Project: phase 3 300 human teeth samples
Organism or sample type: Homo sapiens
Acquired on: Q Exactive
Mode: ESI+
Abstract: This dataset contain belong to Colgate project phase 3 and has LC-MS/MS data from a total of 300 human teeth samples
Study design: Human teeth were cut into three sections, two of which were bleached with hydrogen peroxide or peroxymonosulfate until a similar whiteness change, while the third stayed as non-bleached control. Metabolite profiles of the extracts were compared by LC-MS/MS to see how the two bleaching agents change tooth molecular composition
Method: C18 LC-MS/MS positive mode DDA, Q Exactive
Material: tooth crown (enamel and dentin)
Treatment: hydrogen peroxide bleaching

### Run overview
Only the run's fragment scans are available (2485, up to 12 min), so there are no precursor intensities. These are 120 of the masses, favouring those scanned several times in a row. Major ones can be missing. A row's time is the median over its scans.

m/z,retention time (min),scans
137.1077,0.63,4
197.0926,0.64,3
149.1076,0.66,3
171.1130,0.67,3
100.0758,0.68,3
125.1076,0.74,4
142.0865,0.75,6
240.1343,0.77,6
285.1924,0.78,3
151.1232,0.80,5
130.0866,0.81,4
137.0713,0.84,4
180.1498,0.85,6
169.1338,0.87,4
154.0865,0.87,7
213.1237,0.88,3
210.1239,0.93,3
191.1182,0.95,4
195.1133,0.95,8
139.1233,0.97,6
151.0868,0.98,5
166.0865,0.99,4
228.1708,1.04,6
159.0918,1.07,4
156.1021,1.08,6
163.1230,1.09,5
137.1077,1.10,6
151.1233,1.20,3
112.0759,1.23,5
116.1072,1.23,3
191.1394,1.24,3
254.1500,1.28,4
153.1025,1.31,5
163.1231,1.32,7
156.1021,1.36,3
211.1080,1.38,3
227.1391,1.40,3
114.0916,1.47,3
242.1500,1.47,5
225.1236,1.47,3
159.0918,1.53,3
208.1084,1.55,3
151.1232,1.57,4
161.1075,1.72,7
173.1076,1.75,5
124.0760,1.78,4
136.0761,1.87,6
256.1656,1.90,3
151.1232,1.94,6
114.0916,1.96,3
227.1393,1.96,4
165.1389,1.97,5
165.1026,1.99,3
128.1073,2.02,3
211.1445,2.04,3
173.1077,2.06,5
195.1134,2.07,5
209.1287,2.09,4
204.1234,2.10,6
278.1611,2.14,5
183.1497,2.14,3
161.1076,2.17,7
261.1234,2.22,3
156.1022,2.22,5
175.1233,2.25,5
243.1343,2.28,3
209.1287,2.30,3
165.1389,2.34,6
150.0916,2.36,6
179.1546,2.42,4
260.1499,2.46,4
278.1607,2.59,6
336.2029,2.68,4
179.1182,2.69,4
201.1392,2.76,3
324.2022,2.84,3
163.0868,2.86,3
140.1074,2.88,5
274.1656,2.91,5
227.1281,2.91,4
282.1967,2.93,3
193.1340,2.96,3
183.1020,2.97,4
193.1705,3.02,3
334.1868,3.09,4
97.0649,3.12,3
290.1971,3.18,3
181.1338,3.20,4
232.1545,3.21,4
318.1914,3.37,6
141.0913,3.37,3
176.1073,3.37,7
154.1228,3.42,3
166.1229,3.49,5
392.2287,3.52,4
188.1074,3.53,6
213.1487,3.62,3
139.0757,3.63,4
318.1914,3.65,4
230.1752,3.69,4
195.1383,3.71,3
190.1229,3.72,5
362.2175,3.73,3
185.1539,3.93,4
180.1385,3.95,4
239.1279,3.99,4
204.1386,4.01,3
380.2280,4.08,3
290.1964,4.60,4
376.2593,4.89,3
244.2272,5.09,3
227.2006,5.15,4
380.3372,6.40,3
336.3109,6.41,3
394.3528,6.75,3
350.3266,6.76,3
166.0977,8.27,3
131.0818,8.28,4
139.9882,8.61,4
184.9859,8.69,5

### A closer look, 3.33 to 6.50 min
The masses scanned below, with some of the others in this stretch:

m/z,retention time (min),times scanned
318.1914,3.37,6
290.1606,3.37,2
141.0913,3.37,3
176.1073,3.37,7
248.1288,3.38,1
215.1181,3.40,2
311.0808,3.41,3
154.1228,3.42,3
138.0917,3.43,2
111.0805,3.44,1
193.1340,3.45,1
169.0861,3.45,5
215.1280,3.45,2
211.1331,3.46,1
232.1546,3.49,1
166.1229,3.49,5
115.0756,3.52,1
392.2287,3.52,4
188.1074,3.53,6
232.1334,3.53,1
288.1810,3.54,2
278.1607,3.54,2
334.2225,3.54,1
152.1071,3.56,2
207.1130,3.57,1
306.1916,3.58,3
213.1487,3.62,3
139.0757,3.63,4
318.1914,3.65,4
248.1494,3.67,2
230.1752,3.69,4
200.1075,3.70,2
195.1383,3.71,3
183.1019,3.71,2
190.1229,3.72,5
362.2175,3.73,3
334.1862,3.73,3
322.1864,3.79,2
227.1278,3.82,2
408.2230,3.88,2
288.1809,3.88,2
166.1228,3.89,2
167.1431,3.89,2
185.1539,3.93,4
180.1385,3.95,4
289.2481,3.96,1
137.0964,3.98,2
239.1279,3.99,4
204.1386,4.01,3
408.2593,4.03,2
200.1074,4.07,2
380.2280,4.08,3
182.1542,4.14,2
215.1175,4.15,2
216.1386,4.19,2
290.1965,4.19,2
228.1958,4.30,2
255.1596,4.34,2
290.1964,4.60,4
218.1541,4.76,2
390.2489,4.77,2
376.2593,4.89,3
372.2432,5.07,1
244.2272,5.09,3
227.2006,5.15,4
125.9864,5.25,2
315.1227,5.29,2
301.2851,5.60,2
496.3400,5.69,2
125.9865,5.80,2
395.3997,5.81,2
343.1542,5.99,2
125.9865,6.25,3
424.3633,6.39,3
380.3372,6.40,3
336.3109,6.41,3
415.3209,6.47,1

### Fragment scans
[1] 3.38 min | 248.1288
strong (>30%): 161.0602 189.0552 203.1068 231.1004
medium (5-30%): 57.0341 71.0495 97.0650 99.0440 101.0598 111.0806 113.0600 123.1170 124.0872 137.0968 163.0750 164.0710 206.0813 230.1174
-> Likely formula C14H17NO3 ([M+H]+, ion C14H18NO3+).
Peak formulas, by exact mass:
- 57.0341 C3H5O+
- 71.0495 C4H7O+
- 97.0650 C6H9O+
- 99.0440 C5H7O2+
- 101.0598 C5H9O2+
- 111.0806 C7H11O+
- 113.0600 C6H9O2+
- 123.1170 C9H15+
- 137.0968 C9H13O+
- 161.0602 C10H9O2+
- 163.0750 C10H11O2+
- 164.0710 C9H10NO2+
- 189.0552 C11H9O3+
- 203.1068 C13H15O2+
- 206.0813 C11H12NO3+
- 230.1174 C14H16NO2+

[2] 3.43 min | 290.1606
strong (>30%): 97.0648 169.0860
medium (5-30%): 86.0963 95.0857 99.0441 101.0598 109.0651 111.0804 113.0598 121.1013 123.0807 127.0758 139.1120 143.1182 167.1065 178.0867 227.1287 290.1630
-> Likely formula C13H20O6 ([M+NH4]+, ion C13H24NO6+).
Peak formulas, by exact mass:
- 95.0857 C7H11+
- 97.0648 C6H9O+
- 99.0441 C5H7O2+
- 101.0598 C5H9O2+
- 109.0651 C7H9O+
- 111.0804 C7H11O+
- 113.0598 C6H9O2+
- 121.1013 C9H13+
- 123.0807 C8H11O+
- 127.0758 C7H11O2+
- 139.1120 C9H15O+
- 167.1065 C10H15O2+
- 169.0860 C9H13O3+
- 178.0867 C10H12NO2+
- 227.1287 C12H19O4+
- 290.1630 C13H24NO6+ (precursor)

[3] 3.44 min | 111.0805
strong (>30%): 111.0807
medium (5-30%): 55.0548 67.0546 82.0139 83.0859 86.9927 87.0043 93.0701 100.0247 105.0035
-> Composition C7H11O+; not identified further.
Peak formulas, by exact mass:
- 55.0548 C4H7+
- 67.0546 C5H7+
- 83.0859 C6H11+
- 93.0701 C7H9+
- 111.0807 C7H11O+ (precursor)

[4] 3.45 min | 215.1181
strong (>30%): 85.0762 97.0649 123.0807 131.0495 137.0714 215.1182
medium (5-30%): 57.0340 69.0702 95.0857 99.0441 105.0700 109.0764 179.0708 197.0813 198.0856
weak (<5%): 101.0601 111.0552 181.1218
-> Composition C13H15N2O+; not identified further.
Peak formulas, by exact mass:
- 57.0340 C3H5O+
- 69.0702 C5H9+
- 85.0762 C4H9N2+
- 95.0857 C7H11+
- 97.0649 C6H9O+
- 105.0700 C8H9+
- 109.0764 C6H9N2+
- 111.0552 C5H7N2O+
- 123.0807 C8H11O+
- 131.0495 C9H7O+
- 137.0714 C7H9N2O+
- 215.1182 C13H15N2O+ (precursor)

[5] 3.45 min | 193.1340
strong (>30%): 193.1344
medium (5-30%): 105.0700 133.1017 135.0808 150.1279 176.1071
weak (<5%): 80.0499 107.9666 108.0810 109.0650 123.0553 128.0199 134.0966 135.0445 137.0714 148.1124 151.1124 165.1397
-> Composition C11H17N2O+; not identified further.
Peak formulas, by exact mass:
- 80.0499 C5H6N+
- 105.0700 C8H9+
- 108.0810 C7H10N+
- 109.0650 C7H9O+
- 123.0553 C6H7N2O+
- 133.1017 C10H13+
- 134.0966 C9H12N+
- 135.0808 C9H11O+
- 137.0714 C7H9N2O+
- 148.1124 C10H14N+
- 150.1279 C10H16N+
- 151.1124 C10H15O+
- 165.1397 C10H17N2+
- 176.1071 C11H14NO+
- 193.1344 C11H17N2O+ (precursor)

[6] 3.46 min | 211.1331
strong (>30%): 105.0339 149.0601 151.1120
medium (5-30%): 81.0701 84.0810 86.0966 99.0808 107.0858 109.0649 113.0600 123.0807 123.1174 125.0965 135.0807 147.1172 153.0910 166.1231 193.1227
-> The ion is best explained as C12H19O3+.
Peak formulas, by exact mass:
- 81.0701 C6H9+
- 99.0808 C6H11O+
- 105.0339 C7H5O+
- 107.0858 C8H11+
- 109.0649 C7H9O+
- 113.0600 C6H9O2+
- 123.0807 C8H11O+
- 123.1174 C9H15+
- 125.0965 C8H13O+
- 135.0807 C9H11O+
- 147.1172 C11H15+
- 149.0601 C9H9O2+
- 151.1120 C10H15O+
- 153.0910 C9H13O2+
- 193.1227 C12H17O2+

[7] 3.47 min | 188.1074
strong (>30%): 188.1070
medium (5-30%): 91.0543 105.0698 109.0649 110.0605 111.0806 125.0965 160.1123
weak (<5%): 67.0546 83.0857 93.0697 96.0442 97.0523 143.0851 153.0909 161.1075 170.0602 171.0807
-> Composition C12H14NO+; not identified further.
Peak formulas, by exact mass:
- 67.0546 C5H7+
- 83.0857 C6H11+
- 91.0543 C7H7+
- 93.0697 C7H9+
- 96.0442 C5H6NO+
- 105.0698 C8H9+
- 109.0649 C7H9O+
- 110.0605 C6H8NO+
- 111.0806 C7H11O+
- 143.0851 C11H11+
- 160.1123 C11H14N+
- 171.0807 C12H11O+
- 188.1070 C12H14NO+ (precursor)

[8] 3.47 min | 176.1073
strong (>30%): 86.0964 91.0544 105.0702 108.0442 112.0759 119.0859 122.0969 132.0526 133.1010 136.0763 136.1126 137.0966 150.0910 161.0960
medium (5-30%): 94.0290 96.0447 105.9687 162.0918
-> Composition C11H14NO+; not identified further.
Peak formulas, by exact mass:
- 91.0544 C7H7+
- 94.0290 C5H4NO+
- 96.0447 C5H6NO+
- 105.0702 C8H9+
- 108.0442 C6H6NO+
- 112.0759 C6H10NO+
- 119.0859 C9H11+
- 122.0969 C8H12N+
- 133.1010 C10H13+
- 136.0763 C8H10NO+
- 137.0966 C9H13O+
- 150.0910 C9H12NO+
- 162.0918 C10H12NO+

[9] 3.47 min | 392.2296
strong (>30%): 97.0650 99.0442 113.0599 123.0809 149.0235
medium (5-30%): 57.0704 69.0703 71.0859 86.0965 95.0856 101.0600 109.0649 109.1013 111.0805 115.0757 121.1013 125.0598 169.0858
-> Likely formula C18H30O8 ([M+NH4]+, ion C18H34NO8+).
Peak formulas, by exact mass:
- 57.0704 C4H9+
- 69.0703 C5H9+
- 71.0859 C5H11+
- 95.0856 C7H11+
- 97.0650 C6H9O+
- 99.0442 C5H7O2+
- 101.0600 C5H9O2+
- 109.0649 C7H9O+
- 109.1013 C8H13+
- 111.0805 C7H11O+
- 113.0599 C6H9O2+
- 115.0757 C6H11O2+
- 121.1013 C9H13+
- 123.0809 C8H11O+
- 125.0598 C7H9O2+
- 149.0235 C8H5O3+
- 169.0858 C9H13O3+

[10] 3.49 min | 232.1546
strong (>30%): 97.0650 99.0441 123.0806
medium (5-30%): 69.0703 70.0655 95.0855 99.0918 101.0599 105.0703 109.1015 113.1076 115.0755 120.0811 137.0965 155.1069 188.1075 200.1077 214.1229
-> Likely formula C11H18O4 ([M+NH4]+, ion C11H22NO4+).
Peak formulas, by exact mass:
- 69.0703 C5H9+
- 95.0855 C7H11+
- 97.0650 C6H9O+
- 99.0441 C5H7O2+
- 101.0599 C5H9O2+
- 105.0703 C8H9+
- 109.1015 C8H13+
- 115.0755 C6H11O2+
- 123.0806 C8H11O+
- 137.0965 C9H13O+
- 155.1069 C9H15O2+

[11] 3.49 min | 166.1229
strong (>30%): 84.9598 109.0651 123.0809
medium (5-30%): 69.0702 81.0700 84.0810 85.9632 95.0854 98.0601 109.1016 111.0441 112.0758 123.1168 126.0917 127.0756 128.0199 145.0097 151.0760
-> Composition C10H16NO+; not identified further.
Peak formulas, by exact mass:
- 69.0702 C5H9+
- 81.0700 C6H9+
- 84.0810 C5H10N+
- 95.0854 C7H11+
- 98.0601 C5H8NO+
- 109.0651 C7H9O+
- 109.1016 C8H13+
- 112.0758 C6H10NO+
- 123.0809 C8H11O+
- 123.1168 C9H15+
- 126.0917 C7H12NO+

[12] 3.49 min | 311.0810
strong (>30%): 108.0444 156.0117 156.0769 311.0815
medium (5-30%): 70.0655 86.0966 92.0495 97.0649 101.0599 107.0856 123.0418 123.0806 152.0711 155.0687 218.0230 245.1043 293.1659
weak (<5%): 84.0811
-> Formula C12H14N4O4S, ion [M+H]+. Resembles Sulfadimethoxine (COc1cc(NS(=O)(=O)c2ccc(N)cc2)nc(OC)n1) but not peak for peak; possibly an isomer. The spectrum does not separate it from Sulfadoxine (COc1ncnc(NS(=O)(=O)c2ccc(N)cc2)c1OC). Compound class: Benzene and substituted derivatives.
Peak formulas, by exact mass:
- 92.0495 C6H6N+
- 108.0444 C6H6NO+
- 156.0117 C6H6NO2S+
- 156.0769 C6H10N3O2+
- 218.0230 C6H8N3O4S+
- 245.1043 C12H13N4O2+
- 311.0815 C12H15N4O4S+ (precursor)

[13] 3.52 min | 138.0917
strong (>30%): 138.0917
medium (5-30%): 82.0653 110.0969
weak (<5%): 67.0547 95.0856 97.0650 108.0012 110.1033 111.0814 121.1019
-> Composition C8H12NO+; not identified further.
Peak formulas, by exact mass:
- 67.0547 C5H7+
- 82.0653 C5H8N+
- 95.0856 C7H11+
- 97.0650 C6H9O+
- 110.0969 C7H12N+
- 111.0814 C7H11O+
- 138.0917 C8H12NO+ (precursor)

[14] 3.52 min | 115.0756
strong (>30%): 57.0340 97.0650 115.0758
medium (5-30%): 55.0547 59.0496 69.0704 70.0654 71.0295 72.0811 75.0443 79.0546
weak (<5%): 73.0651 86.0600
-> Composition C6H11O2+; not identified further.
Peak formulas, by exact mass:
- 55.0547 C4H7+
- 57.0340 C3H5O+
- 59.0496 C3H7O+
- 69.0704 C5H9+
- 73.0651 C4H9O+
- 75.0443 C3H7O2+
- 79.0546 C6H7+
- 97.0650 C6H9O+
- 115.0758 C6H11O2+ (precursor)

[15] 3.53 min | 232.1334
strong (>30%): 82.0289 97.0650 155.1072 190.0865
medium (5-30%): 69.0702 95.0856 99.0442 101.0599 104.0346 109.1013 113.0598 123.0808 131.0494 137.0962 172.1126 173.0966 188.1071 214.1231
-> Composition C14H18NO2+; not identified further.
Peak formulas, by exact mass:
- 69.0702 C5H9+
- 82.0289 C4H4NO+
- 95.0856 C7H11+
- 97.0650 C6H9O+
- 99.0442 C5H7O2+
- 101.0599 C5H9O2+
- 109.1013 C8H13+
- 113.0598 C6H9O2+
- 123.0808 C8H11O+
- 131.0494 C9H7O+
- 137.0962 C9H13O+
- 155.1072 C9H15O2+
- 172.1126 C12H14N+
- 173.0966 C12H13O+
- 188.1071 C12H14NO+
- 190.0865 C11H12NO2+
- 214.1231 C14H16NO+

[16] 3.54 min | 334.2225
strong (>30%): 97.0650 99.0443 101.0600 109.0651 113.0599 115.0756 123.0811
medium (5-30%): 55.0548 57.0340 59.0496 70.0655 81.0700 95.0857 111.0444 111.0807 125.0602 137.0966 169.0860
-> Composition C16H32NO6+; not identified further.
Peak formulas, by exact mass:
- 55.0548 C4H7+
- 57.0340 C3H5O+
- 59.0496 C3H7O+
- 81.0700 C6H9+
- 95.0857 C7H11+
- 97.0650 C6H9O+
- 99.0443 C5H7O2+
- 101.0600 C5H9O2+
- 109.0651 C7H9O+
- 111.0444 C6H7O2+
- 111.0807 C7H11O+
- 113.0599 C6H9O2+
- 115.0756 C6H11O2+
- 123.0811 C8H11O+
- 125.0602 C7H9O2+
- 137.0966 C9H13O+
- 169.0860 C9H13O3+

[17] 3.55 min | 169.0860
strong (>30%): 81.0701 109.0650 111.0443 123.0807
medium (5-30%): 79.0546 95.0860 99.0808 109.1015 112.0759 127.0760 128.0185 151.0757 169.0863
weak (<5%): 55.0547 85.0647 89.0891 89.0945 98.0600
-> Composition C9H13O3+; not identified further.
Peak formulas, by exact mass:
- 55.0547 C4H7+
- 79.0546 C6H7+
- 81.0701 C6H9+
- 85.0647 C5H9O+
- 95.0860 C7H11+
- 99.0808 C6H11O+
- 109.0650 C7H9O+
- 111.0443 C6H7O2+
- 123.0807 C8H11O+
- 127.0760 C7H11O2+
- 151.0757 C9H11O2+
- 169.0863 C9H13O3+ (precursor)

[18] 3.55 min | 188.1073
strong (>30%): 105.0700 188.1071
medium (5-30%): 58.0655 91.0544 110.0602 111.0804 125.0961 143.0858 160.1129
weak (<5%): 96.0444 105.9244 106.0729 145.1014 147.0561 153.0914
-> Composition C12H14NO+; not identified further.
Peak formulas, by exact mass:
- 58.0655 C3H8N+
- 91.0544 C7H7+
- 96.0444 C5H6NO+
- 105.0700 C8H9+
- 110.0602 C6H8NO+
- 111.0804 C7H11O+
- 143.0858 C11H11+
- 145.1014 C11H13+
- 160.1129 C11H14N+
- 188.1071 C12H14NO+ (precursor)

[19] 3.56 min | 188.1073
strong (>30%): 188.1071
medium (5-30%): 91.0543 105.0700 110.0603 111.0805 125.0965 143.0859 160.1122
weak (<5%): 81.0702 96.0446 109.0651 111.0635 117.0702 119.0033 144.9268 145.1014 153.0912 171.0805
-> Composition C12H14NO+; not identified further.
Peak formulas, by exact mass:
- 81.0702 C6H9+
- 91.0543 C7H7+
- 96.0446 C5H6NO+
- 105.0700 C8H9+
- 109.0651 C7H9O+
- 110.0603 C6H8NO+
- 111.0805 C7H11O+
- 117.0702 C9H9+
- 143.0859 C11H11+
- 145.1014 C11H13+
- 160.1122 C11H14N+
- 171.0805 C12H11O+
- 188.1071 C12H14NO+ (precursor)

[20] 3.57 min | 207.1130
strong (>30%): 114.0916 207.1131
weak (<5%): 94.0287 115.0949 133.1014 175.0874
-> Composition C11H15N2O2+; not identified further.
Chance of each structure for C11H16N2O3 [M+H-H2O]+:
- COC1CC(CO)N(C(=O)c2ccc[nH]2)C1: 21%
- other: 79%
Peak formulas, by exact mass:
- 94.0287 C5H4NO+
- 114.0916 C6H12NO+
- 133.1014 C10H13+
- 175.0874 C10H11N2O+
- 207.1131 C11H15N2O2+ (precursor)

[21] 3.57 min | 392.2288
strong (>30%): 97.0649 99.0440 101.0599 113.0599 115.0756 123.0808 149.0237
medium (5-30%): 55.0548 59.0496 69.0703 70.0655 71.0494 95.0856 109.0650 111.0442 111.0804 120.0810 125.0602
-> Composition C18H34NO8+; not identified further.
Peak formulas, by exact mass:
- 55.0548 C4H7+
- 59.0496 C3H7O+
- 69.0703 C5H9+
- 71.0494 C4H7O+
- 95.0856 C7H11+
- 97.0649 C6H9O+
- 99.0440 C5H7O2+
- 101.0599 C5H9O2+
- 109.0650 C7H9O+
- 111.0442 C6H7O2+
- 111.0804 C7H11O+
- 113.0599 C6H9O2+
- 115.0756 C6H11O2+
- 123.0808 C8H11O+
- 125.0602 C7H9O2+
- 149.0237 C8H5O3+

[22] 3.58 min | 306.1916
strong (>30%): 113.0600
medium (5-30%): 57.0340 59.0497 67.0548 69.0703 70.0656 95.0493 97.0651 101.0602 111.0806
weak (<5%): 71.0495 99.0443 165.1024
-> Likely formula C14H24O6 ([M+NH4]+, ion C14H28NO6+).
Peak formulas, by exact mass:
- 57.0340 C3H5O+
- 59.0497 C3H7O+
- 67.0548 C5H7+
- 69.0703 C5H9+
- 71.0495 C4H7O+
- 95.0493 C6H7O+
- 97.0651 C6H9O+
- 99.0443 C5H7O2+
- 101.0602 C5H9O2+
- 111.0806 C7H11O+
- 113.0600 C6H9O2+

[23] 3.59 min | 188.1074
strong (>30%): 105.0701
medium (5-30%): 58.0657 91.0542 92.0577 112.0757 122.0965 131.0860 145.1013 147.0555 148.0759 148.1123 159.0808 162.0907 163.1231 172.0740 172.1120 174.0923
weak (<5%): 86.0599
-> Composition C12H14NO+; not identified further.
Chance of each structure for C12H13NO [M+H]+:
- C#CCC(=O)NCCc1ccccc1 (in silico): 15%
- other: 85%
Peak formulas, by exact mass:
- 58.0657 C3H8N+
- 86.0599 C4H8NO+
- 91.0542 C7H7+
- 105.0701 C8H9+
- 112.0757 C6H10NO+
- 122.0965 C8H12N+
- 131.0860 C10H11+
- 145.1013 C11H13+
- 148.0759 C9H10NO+
- 159.0808 C11H11O+
- 162.0907 C10H12NO+
- 174.0923 C11H12NO+

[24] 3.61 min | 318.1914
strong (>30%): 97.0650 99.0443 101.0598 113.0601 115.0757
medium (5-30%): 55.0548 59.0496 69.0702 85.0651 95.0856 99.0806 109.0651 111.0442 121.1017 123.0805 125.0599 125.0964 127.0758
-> Likely formula C15H24O6 ([M+NH4]+, ion C15H28NO6+).
Peak formulas, by exact mass:
- 55.0548 C4H7+
- 59.0496 C3H7O+
- 69.0702 C5H9+
- 85.0651 C5H9O+
- 95.0856 C7H11+
- 97.0650 C6H9O+
- 99.0443 C5H7O2+
- 99.0806 C6H11O+
- 101.0598 C5H9O2+
- 109.0651 C7H9O+
- 111.0442 C6H7O2+
- 113.0601 C6H9O2+
- 115.0757 C6H11O2+
- 121.1017 C9H13+
- 123.0805 C8H11O+
- 125.0599 C7H9O2+
- 125.0964 C8H13O+
- 127.0758 C7H11O2+

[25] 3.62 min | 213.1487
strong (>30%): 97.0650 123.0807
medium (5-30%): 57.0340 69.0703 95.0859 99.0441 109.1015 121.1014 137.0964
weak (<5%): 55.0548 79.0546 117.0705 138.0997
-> Composition C12H21O3+; not identified further.
Peak formulas, by exact mass:
- 55.0548 C4H7+
- 57.0340 C3H5O+
- 69.0703 C5H9+
- 79.0546 C6H7+
- 95.0859 C7H11+
- 97.0650 C6H9O+
- 99.0441 C5H7O2+
- 109.1015 C8H13+
- 117.0705 C9H9+
- 121.1014 C9H13+
- 123.0807 C8H11O+
- 137.0964 C9H13O+

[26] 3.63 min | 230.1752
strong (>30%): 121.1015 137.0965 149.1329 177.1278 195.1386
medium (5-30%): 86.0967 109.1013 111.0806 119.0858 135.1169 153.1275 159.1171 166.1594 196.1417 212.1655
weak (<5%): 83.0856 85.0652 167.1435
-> Likely formula C12H20O3 ([M+NH4]+, ion C12H24NO3+). Likely class: Lactones.
Peak formulas, by exact mass:
- 83.0856 C6H11+
- 85.0652 C5H9O+
- 109.1013 C8H13+
- 111.0806 C7H11O+
- 119.0858 C9H11+
- 121.1015 C9H13+
- 135.1169 C10H15+
- 137.0965 C9H13O+
- 149.1329 C11H17+
- 153.1275 C10H17O+
- 159.1171 C12H15+
- 166.1594 C11H20N+
- 167.1435 C11H19O+
- 177.1278 C12H17O+
- 195.1386 C12H19O2+
- 212.1655 C12H22NO2+

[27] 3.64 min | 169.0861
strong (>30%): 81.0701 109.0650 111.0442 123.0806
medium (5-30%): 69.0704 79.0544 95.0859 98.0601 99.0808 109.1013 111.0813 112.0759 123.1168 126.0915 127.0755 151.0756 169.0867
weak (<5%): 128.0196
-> Composition C9H13O3+; not identified further.
Peak formulas, by exact mass:
- 69.0704 C5H9+
- 79.0544 C6H7+
- 81.0701 C6H9+
- 95.0859 C7H11+
- 99.0808 C6H11O+
- 109.0650 C7H9O+
- 111.0442 C6H7O2+
- 111.0813 C7H11O+
- 123.0806 C8H11O+
- 127.0755 C7H11O2+
- 151.0756 C9H11O2+
- 169.0867 C9H13O3+ (precursor)

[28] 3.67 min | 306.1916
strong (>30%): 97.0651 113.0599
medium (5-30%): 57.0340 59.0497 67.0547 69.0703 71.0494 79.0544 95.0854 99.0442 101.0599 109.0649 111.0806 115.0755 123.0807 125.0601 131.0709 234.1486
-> Likely formula C14H24O6 ([M+NH4]+, ion C14H28NO6+).
Peak formulas, by exact mass:
- 57.0340 C3H5O+
- 59.0497 C3H7O+
- 67.0547 C5H7+
- 69.0703 C5H9+
- 71.0494 C4H7O+
- 79.0544 C6H7+
- 95.0854 C7H11+
- 97.0651 C6H9O+
- 99.0442 C5H7O2+
- 101.0599 C5H9O2+
- 109.0649 C7H9O+
- 111.0806 C7H11O+
- 113.0599 C6H9O2+
- 115.0755 C6H11O2+
- 123.0807 C8H11O+
- 125.0601 C7H9O2+
- 131.0709 C6H11O3+
- 234.1486 C14H20NO2+

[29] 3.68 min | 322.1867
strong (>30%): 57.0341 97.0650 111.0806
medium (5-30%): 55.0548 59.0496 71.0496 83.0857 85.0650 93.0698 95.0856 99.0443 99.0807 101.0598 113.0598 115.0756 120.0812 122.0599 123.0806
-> Likely formula C14H24O7 ([M+NH4]+, ion C14H28NO7+).
Peak formulas, by exact mass:
- 55.0548 C4H7+
- 57.0341 C3H5O+
- 59.0496 C3H7O+
- 71.0496 C4H7O+
- 83.0857 C6H11+
- 85.0650 C5H9O+
- 93.0698 C7H9+
- 95.0856 C7H11+
- 97.0650 C6H9O+
- 99.0443 C5H7O2+
- 99.0807 C6H11O+
- 101.0598 C5H9O2+
- 111.0806 C7H11O+
- 113.0598 C6H9O2+
- 115.0756 C6H11O2+
- 123.0806 C8H11O+

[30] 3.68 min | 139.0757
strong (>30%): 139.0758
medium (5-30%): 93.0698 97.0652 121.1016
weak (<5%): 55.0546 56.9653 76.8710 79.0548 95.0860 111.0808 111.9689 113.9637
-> Composition C8H11O2+; not identified further.
Chance of each structure for C8H10O2 [M+H]+:
- 2-Acetyl-3,5-dimethylfuran, CC(=O)c1oc(C)cc1C: 9%
- 3-Acetyl-2,5-dimethylfuran, CC(=O)c1cc(C)oc1C: 7%
- 1-(4,5-dimethylfuran-2-yl)ethanone, CC(=O)c1cc(C)c(C)o1: 4%
- [(E)-hex-2-en-4-ynyl] acetate, CC#CC=CCOC(C)=O: 3%
- other: 77%
Peak formulas, by exact mass:
- 55.0546 C4H7+
- 79.0548 C6H7+
- 93.0698 C7H9+
- 95.0860 C7H11+
- 97.0652 C6H9O+
- 111.0808 C7H11O+
- 139.0758 C8H11O2+ (precursor)

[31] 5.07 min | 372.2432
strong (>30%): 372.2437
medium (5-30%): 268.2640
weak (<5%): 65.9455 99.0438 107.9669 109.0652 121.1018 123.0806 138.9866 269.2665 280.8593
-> Fragments with one fitting formula: 123.0806 C8H11O+, 121.1018 C9H13+, 109.0652 C7H9O+, 99.0438 C5H7O2+.

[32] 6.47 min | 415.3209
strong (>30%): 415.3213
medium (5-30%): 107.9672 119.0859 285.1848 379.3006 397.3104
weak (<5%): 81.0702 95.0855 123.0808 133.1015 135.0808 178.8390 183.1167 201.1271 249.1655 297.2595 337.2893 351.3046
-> Composition C27H43O3+; not identified further. Likely class: Steroids and steroid derivatives.
Peak formulas, by exact mass:
- 81.0702 C6H9+
- 95.0855 C7H11+
- 119.0859 C9H11+
- 123.0808 C8H11O+
- 133.1015 C10H13+
- 135.0808 C9H11O+
- 183.1167 C14H15+
- 201.1271 C14H17O+
- 285.1848 C19H25O2+
- 337.2893 C25H37+
- 351.3046 C26H39+
- 379.3006 C27H39O+
- 397.3104 C27H41O2+
- 415.3213 C27H43O3+ (precursor)

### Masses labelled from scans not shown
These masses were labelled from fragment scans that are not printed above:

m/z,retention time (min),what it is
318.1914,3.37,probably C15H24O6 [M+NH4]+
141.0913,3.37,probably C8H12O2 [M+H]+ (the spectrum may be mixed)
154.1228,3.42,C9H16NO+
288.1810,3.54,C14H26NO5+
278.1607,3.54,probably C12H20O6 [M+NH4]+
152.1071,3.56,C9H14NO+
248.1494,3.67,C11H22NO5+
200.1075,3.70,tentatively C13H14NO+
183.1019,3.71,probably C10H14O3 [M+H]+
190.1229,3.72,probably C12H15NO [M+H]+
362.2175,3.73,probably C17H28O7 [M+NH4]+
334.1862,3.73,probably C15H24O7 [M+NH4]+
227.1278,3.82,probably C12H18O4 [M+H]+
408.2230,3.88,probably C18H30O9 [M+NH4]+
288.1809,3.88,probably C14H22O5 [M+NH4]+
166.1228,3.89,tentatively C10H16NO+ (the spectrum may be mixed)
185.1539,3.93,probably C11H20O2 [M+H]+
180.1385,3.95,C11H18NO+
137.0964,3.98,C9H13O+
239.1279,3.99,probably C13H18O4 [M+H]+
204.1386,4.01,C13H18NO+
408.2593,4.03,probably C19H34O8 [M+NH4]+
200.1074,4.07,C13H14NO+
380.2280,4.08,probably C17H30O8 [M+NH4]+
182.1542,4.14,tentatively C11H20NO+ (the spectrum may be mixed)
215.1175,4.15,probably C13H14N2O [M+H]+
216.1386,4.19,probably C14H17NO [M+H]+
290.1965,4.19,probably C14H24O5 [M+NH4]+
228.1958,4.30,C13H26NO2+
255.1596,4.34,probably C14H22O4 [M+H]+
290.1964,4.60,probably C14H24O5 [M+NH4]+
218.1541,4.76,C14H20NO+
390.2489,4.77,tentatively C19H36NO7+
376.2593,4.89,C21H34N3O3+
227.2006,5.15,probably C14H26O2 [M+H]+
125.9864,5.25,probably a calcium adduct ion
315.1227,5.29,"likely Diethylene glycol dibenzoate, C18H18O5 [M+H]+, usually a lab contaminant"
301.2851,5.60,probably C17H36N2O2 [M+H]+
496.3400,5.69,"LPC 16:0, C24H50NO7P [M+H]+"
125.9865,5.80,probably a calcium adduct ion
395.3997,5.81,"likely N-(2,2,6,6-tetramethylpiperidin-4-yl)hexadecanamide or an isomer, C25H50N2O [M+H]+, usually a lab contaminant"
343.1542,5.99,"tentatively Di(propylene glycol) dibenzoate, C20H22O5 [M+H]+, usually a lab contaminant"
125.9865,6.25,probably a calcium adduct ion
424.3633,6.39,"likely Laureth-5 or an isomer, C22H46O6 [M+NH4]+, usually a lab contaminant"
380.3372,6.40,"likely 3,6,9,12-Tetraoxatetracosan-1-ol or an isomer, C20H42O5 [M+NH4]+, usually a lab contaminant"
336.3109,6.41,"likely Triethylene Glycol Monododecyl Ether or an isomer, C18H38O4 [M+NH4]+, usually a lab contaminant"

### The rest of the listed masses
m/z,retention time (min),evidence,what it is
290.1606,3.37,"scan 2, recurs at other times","probably C13H20O6 [M+NH4]+ (perhaps background, or a peak's tail)"
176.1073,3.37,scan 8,C11H14NO+
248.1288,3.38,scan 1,probably C14H17NO3 [M+H]+
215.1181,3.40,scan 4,C13H15N2O+
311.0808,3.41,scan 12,"tentatively Sulfadimethoxine or an isomer, C12H14N4O4S [M+H]+, often an added standard"
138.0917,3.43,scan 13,C8H12NO+
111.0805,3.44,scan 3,C7H11O+
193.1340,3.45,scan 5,C11H17N2O+
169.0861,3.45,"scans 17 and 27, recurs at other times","C9H13O3+ (perhaps background, or a peak's tail)"
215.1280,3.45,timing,probably [M+H]+ of the molecule that gives 232.1546 (C11H18O4)
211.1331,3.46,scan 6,C12H19O3+
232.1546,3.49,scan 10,probably C11H18O4 [M+NH4]+
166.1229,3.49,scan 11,C10H16NO+
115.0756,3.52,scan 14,C6H11O2+
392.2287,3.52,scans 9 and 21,probably C18H30O8 [M+NH4]+
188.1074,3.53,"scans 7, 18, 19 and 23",C12H14NO+
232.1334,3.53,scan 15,C14H18NO2+
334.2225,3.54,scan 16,C16H32NO6+
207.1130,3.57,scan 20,C11H15N2O2+
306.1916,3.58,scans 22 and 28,probably C14H24O6 [M+NH4]+
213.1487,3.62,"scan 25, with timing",probably [M+H]+ of the molecule that gives 230.1752 (C12H20O3)
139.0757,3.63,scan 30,C8H11O2+
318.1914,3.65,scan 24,probably C15H24O6 [M+NH4]+
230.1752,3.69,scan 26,probably C12H20O3 [M+NH4]+
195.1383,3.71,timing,probably [M+H-H2O]+ of the molecule that gives 230.1752 (C12H20O3)
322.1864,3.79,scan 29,probably C14H24O7 [M+NH4]+
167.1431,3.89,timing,probably [M+H-H2O]+ of the molecule that gives 185.1539 (C11H20O2)
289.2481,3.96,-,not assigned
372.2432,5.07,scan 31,not assigned
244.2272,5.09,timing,probably [M+NH4]+ of the molecule that gives 227.2006 (C14H26O2)
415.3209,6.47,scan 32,C27H43O3+

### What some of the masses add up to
- At 3.49 min, 2 masses probably come from one molecule, C11H18O4: 232.1546 [M+NH4]+ and 215.1280 [M+H]+.
- At 3.69 min, 3 masses probably come from one molecule, C12H20O3: 230.1752 [M+NH4]+, 213.1487 [M+H]+ and 195.1383 [M+H-H2O]+.
- At 3.93 min, 2 masses probably come from one molecule, C11H20O2: 185.1539 [M+H]+ and 167.1431 [M+H-H2O]+.
- At 5.15 min, 2 masses probably come from one molecule, C14H26O2: 227.2006 [M+H]+ and 244.2272 [M+NH4]+.